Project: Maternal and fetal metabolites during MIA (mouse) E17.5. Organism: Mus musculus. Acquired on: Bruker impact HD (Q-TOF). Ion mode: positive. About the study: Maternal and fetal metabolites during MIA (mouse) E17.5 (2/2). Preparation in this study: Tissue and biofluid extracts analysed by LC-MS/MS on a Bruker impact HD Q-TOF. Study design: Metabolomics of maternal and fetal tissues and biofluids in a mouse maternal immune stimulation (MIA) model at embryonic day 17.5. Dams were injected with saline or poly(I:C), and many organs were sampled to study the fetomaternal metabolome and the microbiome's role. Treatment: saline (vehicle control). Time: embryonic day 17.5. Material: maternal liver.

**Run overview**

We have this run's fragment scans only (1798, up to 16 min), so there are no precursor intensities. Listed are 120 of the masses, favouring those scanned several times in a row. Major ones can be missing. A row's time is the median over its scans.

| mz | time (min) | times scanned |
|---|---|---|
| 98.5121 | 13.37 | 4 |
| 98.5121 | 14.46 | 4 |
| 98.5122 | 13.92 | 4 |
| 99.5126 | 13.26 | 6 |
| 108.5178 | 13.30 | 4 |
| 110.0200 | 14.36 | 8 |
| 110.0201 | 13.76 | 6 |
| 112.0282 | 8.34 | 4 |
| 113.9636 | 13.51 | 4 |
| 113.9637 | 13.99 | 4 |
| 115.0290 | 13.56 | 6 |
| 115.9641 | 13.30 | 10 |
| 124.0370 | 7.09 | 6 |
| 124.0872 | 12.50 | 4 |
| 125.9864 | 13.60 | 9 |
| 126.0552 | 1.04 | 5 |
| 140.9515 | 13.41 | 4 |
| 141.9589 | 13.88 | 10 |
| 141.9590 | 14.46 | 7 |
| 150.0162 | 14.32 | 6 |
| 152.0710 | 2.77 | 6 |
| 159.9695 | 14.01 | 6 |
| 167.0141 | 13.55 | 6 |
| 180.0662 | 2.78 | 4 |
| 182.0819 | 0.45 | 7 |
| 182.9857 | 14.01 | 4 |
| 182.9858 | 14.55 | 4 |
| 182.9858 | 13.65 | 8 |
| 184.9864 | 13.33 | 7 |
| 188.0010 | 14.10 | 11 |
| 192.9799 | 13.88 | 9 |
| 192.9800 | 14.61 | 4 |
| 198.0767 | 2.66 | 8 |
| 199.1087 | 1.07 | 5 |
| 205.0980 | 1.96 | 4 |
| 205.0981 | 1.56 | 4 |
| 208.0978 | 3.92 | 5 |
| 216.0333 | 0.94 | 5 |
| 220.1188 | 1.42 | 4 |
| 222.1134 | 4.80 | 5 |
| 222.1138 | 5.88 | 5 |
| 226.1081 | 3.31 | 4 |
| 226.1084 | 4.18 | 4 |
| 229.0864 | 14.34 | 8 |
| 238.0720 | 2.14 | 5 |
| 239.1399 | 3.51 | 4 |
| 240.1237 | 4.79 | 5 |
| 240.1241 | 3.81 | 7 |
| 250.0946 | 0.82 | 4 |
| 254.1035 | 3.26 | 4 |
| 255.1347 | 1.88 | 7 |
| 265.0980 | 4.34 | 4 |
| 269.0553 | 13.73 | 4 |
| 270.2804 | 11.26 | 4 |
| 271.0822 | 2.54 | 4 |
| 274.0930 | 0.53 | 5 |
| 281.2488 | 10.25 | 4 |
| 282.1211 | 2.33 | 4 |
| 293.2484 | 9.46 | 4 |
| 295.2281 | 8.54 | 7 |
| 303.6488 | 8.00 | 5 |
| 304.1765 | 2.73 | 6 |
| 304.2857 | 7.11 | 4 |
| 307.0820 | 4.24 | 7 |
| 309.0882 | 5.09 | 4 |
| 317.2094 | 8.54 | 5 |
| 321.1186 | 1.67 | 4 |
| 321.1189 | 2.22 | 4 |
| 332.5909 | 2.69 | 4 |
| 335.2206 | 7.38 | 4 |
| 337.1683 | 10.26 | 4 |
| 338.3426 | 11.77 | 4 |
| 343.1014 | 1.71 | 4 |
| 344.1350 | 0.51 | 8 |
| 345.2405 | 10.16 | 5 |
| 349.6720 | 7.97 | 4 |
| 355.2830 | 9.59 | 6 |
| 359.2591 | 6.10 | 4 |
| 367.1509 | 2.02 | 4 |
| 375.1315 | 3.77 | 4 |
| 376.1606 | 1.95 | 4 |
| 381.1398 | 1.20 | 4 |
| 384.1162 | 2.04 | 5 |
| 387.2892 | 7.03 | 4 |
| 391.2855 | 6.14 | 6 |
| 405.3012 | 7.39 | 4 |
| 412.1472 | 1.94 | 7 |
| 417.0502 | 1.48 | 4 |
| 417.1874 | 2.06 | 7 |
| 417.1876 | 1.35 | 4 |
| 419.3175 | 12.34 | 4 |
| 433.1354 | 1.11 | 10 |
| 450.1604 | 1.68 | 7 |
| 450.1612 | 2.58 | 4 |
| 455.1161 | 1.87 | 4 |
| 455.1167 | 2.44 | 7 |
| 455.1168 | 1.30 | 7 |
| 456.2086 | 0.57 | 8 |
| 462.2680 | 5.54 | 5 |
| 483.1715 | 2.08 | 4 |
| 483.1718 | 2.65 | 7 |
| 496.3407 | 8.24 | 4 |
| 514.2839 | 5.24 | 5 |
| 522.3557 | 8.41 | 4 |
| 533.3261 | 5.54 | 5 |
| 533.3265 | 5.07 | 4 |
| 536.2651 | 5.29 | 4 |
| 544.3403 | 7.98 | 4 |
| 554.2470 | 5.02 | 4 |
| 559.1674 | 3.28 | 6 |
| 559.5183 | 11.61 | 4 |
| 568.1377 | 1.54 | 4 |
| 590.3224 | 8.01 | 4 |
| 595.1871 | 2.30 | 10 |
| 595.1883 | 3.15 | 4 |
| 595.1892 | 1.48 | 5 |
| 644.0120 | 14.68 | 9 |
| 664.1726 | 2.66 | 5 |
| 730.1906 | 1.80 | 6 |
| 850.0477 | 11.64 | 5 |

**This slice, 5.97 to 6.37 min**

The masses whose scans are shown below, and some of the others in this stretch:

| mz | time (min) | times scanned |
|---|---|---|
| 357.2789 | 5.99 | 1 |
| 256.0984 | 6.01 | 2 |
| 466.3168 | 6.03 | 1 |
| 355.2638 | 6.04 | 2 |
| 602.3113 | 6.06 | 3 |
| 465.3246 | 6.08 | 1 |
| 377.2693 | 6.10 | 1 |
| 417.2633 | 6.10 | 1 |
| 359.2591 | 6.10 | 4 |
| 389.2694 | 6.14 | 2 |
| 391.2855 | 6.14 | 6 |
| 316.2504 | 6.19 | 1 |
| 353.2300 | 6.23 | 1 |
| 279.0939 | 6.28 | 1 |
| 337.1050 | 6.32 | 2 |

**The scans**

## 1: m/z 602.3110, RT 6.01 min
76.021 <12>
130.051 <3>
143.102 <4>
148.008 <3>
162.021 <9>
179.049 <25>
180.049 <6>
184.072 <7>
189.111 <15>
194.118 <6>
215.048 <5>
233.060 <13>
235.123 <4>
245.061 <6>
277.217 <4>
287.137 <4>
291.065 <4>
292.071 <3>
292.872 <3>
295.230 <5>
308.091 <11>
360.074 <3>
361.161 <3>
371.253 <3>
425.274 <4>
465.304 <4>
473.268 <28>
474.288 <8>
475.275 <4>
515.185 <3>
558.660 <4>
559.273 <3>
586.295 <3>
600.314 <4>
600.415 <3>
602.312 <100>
Tentative composition C28H48N3O9S+. This spectrum alone may not be enough to confirm it.
Annotated peaks:
  602.312 C28H48N3O9S+ precursor
  586.295 C28H46N2O9S+•
  473.268 C23H41N2O6S+
  361.161 C15H25N2O8+
  360.074 C14H18NO8S+
  295.230 C21H29N+•
  287.137 C13H21NO6+•
  277.217 C18H29O2+
  235.123 C16H15N2+
  194.118 C11H16NO2+
  184.072 C7H10N3O3+
  130.051 C5H8NO3+
  76.021 C2H6NS+

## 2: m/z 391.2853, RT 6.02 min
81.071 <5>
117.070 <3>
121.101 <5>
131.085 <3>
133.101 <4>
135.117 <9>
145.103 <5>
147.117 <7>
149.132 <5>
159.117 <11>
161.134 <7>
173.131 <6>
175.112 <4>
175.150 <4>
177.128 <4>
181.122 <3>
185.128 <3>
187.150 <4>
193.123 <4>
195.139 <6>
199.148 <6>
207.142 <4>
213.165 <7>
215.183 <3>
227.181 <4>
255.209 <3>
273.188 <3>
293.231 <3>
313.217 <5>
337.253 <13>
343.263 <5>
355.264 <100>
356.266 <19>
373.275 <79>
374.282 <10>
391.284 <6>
Composition C24H39O4+; not identified further. Likely class: Steroids and steroid derivatives.
Annotated peaks:
  391.284 C24H39O4+ precursor
  374.282 C24H38O3+•
  373.275 C24H37O3+
  355.264 C24H35O2+
  343.263 C23H35O2+
  337.253 C24H33O+
  313.217 C21H29O2+
  199.148 C15H19+
  195.139 C12H19O2+
  193.123 C12H17O2+
  159.117 C12H15+
  149.132 C11H17+
  147.117 C11H15+
  135.117 C10H15+
  121.101 C9H13+
  81.071 C6H9+

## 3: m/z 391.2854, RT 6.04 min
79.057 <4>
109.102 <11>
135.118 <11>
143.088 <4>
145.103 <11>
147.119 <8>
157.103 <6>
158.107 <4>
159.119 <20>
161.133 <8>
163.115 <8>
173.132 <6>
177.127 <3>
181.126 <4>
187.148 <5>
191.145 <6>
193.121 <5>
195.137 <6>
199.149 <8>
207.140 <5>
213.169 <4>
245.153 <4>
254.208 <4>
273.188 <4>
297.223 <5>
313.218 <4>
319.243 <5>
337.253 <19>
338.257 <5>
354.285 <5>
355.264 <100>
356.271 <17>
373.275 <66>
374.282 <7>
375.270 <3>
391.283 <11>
Composition C24H39O4+; not identified further. Likely class: Steroids and steroid derivatives.
Annotated peaks:
  391.283 C24H39O4+ precursor
  373.275 C24H37O3+
  356.271 C24H36O2+•
  355.264 C24H35O2+
  337.253 C24H33O+
  319.243 C24H31+
  313.218 C21H29O2+
  297.223 C21H29O+
  199.149 C15H19+
  195.137 C12H19O2+
  187.148 C14H19+
  173.132 C13H17+
  161.133 C12H17+
  109.102 C8H13+

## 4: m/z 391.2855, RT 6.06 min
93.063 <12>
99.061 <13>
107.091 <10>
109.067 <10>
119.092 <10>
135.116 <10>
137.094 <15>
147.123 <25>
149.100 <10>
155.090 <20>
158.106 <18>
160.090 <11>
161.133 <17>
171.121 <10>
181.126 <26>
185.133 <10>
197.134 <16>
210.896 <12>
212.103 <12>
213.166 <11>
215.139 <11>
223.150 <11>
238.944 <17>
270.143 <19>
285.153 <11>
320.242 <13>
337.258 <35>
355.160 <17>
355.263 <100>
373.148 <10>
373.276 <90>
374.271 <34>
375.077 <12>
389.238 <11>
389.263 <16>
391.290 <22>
Likely formula C24H38O4 ([M+H]+, ion C24H39O4+). Much of the strong signal is not assigned to this ion.

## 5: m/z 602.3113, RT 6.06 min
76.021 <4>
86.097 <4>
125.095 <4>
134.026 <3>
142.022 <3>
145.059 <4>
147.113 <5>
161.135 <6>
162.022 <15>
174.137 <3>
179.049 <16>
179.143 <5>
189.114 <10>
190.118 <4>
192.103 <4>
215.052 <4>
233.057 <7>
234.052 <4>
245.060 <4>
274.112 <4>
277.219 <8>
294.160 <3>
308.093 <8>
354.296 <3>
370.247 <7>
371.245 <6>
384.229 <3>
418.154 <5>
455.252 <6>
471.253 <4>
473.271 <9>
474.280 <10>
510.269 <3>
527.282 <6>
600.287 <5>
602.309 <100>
Tentative composition C28H48N3O9S+.
Annotated peaks:
  602.309 C28H48N3O9S+ precursor
  527.282 C26H43N2O7S+
  510.269 C26H40NO9+
  471.253 C23H39N2O6S+
  455.252 C23H37NO8+•
  418.154 C18H28NO8S+
  371.245 C20H35O6+
  370.247 C19H34N2O5+•
  294.160 C18H20N3O+
  277.219 C15H33O2S+
  234.052 C10H8N3O4+
  233.057 C11H9N2O4+
  192.103 C11H14NO2+
  179.143 C12H19O+
  162.022 C5H8NO3S+
  147.113 C6H15N2O2+
  134.026 C4H8NO2S+
  125.095 C8H13O+
  86.097 C5H12N+
  76.021 C2H6NS+

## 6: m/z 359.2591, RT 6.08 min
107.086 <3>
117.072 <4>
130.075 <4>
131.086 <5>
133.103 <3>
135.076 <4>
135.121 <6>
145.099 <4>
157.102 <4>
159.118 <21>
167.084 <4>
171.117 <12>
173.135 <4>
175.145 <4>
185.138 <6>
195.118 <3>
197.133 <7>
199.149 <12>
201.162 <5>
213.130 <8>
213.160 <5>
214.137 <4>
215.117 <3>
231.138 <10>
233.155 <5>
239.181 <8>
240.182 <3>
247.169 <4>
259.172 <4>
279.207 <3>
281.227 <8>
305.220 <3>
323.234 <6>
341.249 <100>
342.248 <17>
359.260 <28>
Composition C23H35O3+; not identified further. Likely class: Steroids and steroid derivatives.
Annotated peaks:
  359.260 C23H35O3+ precursor
  341.249 C23H33O2+
  281.227 C21H29+
  239.181 C18H23+
  231.138 C15H19O2+
  199.149 C15H19+
  197.133 C15H17+
  171.117 C13H15+
  159.118 C12H15+
  157.102 C12H13+
  131.086 C10H11+

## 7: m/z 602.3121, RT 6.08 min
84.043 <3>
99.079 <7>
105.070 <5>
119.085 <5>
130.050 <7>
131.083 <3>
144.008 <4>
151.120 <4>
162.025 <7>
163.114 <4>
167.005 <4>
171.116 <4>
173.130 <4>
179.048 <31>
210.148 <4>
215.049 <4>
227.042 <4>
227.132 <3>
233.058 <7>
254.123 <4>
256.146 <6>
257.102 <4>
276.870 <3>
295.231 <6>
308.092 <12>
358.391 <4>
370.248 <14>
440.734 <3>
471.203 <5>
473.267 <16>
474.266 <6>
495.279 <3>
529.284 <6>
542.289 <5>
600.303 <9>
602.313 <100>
Tentative composition C28H48N3O9S+. Likely class: Carboxylic acids and derivatives.
Annotated peaks:
  602.313 C28H48N3O9S+ precursor
  542.289 C26H44N3O7S+
  529.284 C27H45O8S+
  495.279 C27H43O6S+
  295.231 C21H29N+•
  257.102 C12H17O6+
  256.146 C15H18N3O+
  254.123 C9H20NO7+
  227.042 C9H9NO6+•
  179.048 C5H11N2O3S+
  162.025 C8H6N2S+•
  130.050 C5H8NO3+
  119.085 C9H11+
  105.070 C8H9+

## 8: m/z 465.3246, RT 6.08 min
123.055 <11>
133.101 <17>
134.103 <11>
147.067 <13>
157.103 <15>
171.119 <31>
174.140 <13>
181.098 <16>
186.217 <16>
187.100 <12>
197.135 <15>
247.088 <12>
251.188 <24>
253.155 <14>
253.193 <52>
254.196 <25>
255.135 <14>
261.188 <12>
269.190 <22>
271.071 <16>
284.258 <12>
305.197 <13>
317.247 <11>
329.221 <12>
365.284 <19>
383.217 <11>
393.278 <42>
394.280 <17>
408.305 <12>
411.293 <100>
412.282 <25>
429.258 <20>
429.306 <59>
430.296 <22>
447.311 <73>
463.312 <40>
Tentative composition C27H45O6+.

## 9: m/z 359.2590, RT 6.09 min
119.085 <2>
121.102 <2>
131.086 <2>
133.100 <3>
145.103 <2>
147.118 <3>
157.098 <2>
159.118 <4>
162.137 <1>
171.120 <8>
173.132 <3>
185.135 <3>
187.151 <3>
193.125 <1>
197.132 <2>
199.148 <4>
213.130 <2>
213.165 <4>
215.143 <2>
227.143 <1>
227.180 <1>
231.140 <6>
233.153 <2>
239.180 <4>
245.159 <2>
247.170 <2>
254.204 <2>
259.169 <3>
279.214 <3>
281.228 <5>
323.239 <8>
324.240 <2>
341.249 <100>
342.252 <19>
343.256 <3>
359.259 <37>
Composition C23H35O3+; not identified further. Likely class: Steroids and steroid derivatives.
Annotated peaks:
  359.259 C23H35O3+ precursor
  341.249 C23H33O2+
  281.228 C21H29+
  213.165 C16H21+

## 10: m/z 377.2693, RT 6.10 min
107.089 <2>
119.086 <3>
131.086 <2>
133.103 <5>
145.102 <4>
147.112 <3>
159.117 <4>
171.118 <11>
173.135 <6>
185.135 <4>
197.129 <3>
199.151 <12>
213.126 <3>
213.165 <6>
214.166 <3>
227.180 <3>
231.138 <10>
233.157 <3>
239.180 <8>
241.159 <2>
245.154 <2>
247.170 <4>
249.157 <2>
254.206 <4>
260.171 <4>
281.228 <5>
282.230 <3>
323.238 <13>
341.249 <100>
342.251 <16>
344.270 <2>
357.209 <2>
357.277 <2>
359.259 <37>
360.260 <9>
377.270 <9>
Composition C23H37O4+; not identified further. Likely class: Steroids and steroid derivatives.
Annotated peaks:
  377.270 C23H37O4+ precursor
  359.259 C23H35O3+
  341.249 C23H33O2+
  323.238 C23H31O+
  281.228 C21H29+
  247.170 C16H23O2+
  231.138 C15H19O2+
  171.118 C13H15+
  159.117 C12H15+
  145.102 C11H13+

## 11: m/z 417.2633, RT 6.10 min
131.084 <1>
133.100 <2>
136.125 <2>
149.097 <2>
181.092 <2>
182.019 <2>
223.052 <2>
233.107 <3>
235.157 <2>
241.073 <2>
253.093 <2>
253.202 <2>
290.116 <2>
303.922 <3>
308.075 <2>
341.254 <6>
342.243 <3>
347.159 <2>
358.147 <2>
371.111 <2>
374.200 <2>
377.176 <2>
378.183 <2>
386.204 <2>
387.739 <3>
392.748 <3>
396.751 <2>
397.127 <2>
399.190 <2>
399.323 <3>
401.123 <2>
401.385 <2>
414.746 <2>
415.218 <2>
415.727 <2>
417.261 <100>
Tentative composition C23H38NaO5+. This ion alone may not settle the call.

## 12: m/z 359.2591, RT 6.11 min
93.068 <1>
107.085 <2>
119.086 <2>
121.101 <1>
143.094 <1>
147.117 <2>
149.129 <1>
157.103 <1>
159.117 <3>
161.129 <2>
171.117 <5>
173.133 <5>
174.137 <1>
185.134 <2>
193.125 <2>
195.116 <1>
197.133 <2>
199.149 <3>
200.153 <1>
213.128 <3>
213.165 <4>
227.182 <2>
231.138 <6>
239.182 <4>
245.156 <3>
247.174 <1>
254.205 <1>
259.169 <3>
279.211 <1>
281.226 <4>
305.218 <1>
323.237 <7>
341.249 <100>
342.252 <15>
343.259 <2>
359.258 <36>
Composition C23H35O3+; not identified further. Likely class: Steroids and steroid derivatives.
Annotated peaks:
  359.258 C23H35O3+ precursor
  341.249 C23H33O2+
  323.237 C23H31O+
  231.138 C15H19O2+
  213.165 C16H21+
  173.133 C13H17+
  171.117 C13H15+

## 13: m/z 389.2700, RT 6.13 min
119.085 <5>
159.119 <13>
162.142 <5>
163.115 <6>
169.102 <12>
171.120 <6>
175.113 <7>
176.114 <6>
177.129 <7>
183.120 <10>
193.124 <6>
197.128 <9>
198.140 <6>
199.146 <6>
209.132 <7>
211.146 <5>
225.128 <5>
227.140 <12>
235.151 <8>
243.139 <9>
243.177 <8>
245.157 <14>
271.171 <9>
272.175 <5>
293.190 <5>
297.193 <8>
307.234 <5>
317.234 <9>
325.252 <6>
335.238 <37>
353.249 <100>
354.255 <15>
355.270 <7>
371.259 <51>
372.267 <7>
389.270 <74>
Likely formula C24H36O4 ([M+H]+, ion C24H37O4+). Likely class: Steroids and steroid derivatives. This scan alone may not settle the call.
Chance of each structure for C24H36O4 [M+H]+:
  3,12-Diketocholanic acid, CC(CCC(=O)O)C1CCC2C3CCC4CC(=O)CCC4(C)C3CC(=O)C12C (0.29)
  7,12-Dioxo-5beta-cholan-24-oic acid, CC(CCC(=O)O)C1CCC2C3C(=O)CC4CCCCC4(C)C3CC(=O)C12C (0.04)
  none of these (0.67)
Annotated peaks:
  389.270 C24H37O4+ precursor
  371.259 C24H35O3+
  353.249 C24H33O2+
  335.238 C24H31O+
  325.252 C23H33O+
  293.190 C21H25O+
  271.171 C18H23O2+
  243.139 C16H19O2+
  175.113 C12H15O+
  169.102 C13H13+

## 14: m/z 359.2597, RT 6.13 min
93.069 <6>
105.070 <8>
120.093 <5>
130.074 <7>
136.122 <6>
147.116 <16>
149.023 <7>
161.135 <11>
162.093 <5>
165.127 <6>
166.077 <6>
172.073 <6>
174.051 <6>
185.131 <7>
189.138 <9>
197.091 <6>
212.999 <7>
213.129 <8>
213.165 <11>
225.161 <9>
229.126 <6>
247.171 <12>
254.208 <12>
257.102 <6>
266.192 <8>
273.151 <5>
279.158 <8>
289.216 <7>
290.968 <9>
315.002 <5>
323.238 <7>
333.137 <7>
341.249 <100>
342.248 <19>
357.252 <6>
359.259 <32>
Tentative composition C23H35O3+.
Annotated peaks:
  341.249 C23H33O2+
  323.238 C23H31O+
  289.216 C19H29O2+
  247.171 C16H23O2+
  213.165 C16H21+
  165.127 C11H17O+
  149.023 C8H5O3+
  105.070 C8H9+
  93.069 C7H9+

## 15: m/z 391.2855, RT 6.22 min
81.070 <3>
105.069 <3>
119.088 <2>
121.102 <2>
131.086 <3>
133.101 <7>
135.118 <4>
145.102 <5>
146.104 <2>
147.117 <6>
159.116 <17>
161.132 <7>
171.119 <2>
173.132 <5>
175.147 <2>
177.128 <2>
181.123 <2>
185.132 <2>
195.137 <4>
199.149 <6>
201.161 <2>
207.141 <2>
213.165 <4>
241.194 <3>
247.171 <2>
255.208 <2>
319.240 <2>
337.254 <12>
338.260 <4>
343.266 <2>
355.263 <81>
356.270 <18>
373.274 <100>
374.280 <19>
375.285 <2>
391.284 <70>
Composition C24H39O4+; not identified further. Likely class: Steroids and steroid derivatives.
Annotated peaks:
  391.284 C24H39O4+ precursor
  373.274 C24H37O3+
  355.263 C24H35O2+
  337.254 C24H33O+
  199.149 C15H19+
  195.137 C12H19O2+
  173.132 C13H17+
  161.132 C12H17+
  159.116 C12H15+
  147.117 C11H15+
  145.102 C11H13+
  135.118 C10H15+
  133.101 C10H13+

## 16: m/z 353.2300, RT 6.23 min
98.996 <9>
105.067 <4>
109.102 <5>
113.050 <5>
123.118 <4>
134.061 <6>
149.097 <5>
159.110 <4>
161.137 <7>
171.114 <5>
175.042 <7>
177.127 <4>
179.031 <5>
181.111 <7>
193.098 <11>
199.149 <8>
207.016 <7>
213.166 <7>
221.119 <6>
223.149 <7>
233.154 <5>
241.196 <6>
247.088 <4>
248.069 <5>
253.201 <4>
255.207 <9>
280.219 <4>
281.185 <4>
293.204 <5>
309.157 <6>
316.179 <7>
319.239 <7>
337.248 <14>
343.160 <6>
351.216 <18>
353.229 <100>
Low-mass fragments fit 109.102 C8H13+.

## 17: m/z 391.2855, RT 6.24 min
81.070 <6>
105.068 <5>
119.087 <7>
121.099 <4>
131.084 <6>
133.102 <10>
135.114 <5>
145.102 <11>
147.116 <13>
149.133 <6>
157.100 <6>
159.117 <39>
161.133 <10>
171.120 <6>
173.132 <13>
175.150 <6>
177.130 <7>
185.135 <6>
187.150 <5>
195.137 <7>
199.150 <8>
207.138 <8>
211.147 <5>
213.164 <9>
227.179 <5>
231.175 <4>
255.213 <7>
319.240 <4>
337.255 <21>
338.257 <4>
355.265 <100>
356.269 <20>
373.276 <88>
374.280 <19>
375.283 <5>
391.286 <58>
Composition C24H39O4+; not identified further. Likely class: Steroids and steroid derivatives.
Chance of each structure:
  3beta-Hydroxy-11-oxo-5beta-cholan-24-oic Acid, CC(CCC(=O)O)C1CCC2C3CCC4CC(O)CCC4(C)C3C(=O)CC12C as [M+H]+ (0.06)
  cholic acid, CC(CCC(=O)O)C1CCC2C3C(O)CC4CC(O)CCC4(C)C3CC(O)C12C as [M+H-H2O]+ (0.04)
  3a,7k-chenodeoxy-cholic-acid, CC(CCC(=O)O)C1CCC2C3C(=O)CC4CC(O)CCC4(C)C3CCC12C as [M+H]+ (0.04)
  none of these (0.86)
Annotated peaks:
  391.286 C24H39O4+ precursor
  373.276 C24H37O3+
  355.265 C24H35O2+
  337.255 C24H33O+
  231.175 C16H23O+
  227.179 C17H23+
  213.164 C16H21+
  207.138 C13H19O2+
  173.132 C13H17+
  161.133 C12H17+
  159.117 C12H15+
  149.133 C11H17+
  133.102 C10H13+
  81.070 C6H9+

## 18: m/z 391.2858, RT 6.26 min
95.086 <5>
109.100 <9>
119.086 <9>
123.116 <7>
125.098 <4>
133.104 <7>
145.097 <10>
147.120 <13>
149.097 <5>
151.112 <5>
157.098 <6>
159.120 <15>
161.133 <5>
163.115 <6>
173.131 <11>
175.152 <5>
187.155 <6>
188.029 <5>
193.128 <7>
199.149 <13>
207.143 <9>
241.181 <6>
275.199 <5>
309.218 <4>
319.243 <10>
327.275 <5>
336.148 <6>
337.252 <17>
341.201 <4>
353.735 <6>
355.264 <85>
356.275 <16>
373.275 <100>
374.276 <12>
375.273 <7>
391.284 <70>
Tentatively 3a,7k-chenodeoxy-cholic-acid, CC(CCC(=O)O)C1CCC2C3C(=O)CC4CC(O)CCC4(C)C3CCC12C or a related isomer (C24H38O4, [M+H]+).
Chance of each structure:
  3a,7k-chenodeoxy-cholic-acid, CC(CCC(=O)O)C1CCC2C3C(=O)CC4CC(O)CCC4(C)C3CCC12C as [M+H]+ (0.20)
  3beta-Hydroxy-11-oxo-5beta-cholan-24-oic Acid, CC(CCC(=O)O)C1CCC2C3CCC4CC(O)CCC4(C)C3C(=O)CC12C as [M+H]+ (0.09)
  CC(CCC(=O)O)C1CCC2C3CC(=O)C4CC(O)CCC4(C)C3CCC12C as [M+H]+ (0.08)
  6a,12a-Dihydroxylithocholic acid, CC(CCC(=O)O)C1CCC2C3CC(O)C4CC(O)CCC4(C)C3CC(O)C12C as [M+H-H2O]+ (0.05)
  CC(CCC(=O)O)C1CCC2C3CCC4CCCCC4(C)C3C(=O)C(O)C12C as [M+H]+ (0.03)
  none of these (0.55)
Annotated peaks:
  391.284 C24H39O4+ precursor
  373.275 C24H37O3+
  355.264 C24H35O2+
  337.252 C24H33O+
  319.243 C24H31+
  241.181 C14H25O3+
  199.149 C15H19+
  161.133 C12H17+
  151.112 C10H15O+
  149.097 C10H13O+
  123.116 C9H15+
  119.086 C9H11+
  95.086 C7H11+

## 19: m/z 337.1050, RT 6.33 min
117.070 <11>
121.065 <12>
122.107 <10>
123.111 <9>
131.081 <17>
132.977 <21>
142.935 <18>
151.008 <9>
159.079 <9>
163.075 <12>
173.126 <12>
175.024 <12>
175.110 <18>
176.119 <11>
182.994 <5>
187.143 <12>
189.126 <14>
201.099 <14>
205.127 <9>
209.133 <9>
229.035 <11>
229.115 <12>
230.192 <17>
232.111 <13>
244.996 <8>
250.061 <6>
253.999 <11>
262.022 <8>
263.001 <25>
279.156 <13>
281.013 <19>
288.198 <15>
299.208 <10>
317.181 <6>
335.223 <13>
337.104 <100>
Low-mass fragments fit 131.081 C5H11N2O2+, 117.070 C9H9+.

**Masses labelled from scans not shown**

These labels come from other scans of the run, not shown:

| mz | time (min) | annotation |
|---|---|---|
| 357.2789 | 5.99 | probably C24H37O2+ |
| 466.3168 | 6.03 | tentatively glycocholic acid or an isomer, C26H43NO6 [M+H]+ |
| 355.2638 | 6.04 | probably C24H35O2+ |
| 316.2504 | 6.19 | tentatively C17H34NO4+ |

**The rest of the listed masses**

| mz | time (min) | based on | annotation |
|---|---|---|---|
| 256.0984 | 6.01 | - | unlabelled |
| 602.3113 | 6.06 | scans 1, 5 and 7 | tentatively C28H48N3O9S+ |
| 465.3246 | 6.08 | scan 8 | tentatively C27H45O6+ |
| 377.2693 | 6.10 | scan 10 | C23H37O4+ |
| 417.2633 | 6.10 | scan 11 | tentatively C23H38NaO5+ |
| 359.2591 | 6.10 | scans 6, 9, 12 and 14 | C23H35O3+ |
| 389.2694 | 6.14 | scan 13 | probably C24H36O4 [M+H]+ |
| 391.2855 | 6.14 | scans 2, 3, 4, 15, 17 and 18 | tentatively 3a,7k-chenodeoxy-cholic-acid or an isomer, C24H38O4 [M+H]+ |
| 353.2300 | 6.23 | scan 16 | unlabelled |
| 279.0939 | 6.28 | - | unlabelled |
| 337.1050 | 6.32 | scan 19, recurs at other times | unlabelled (perhaps background, or a peak's tail) |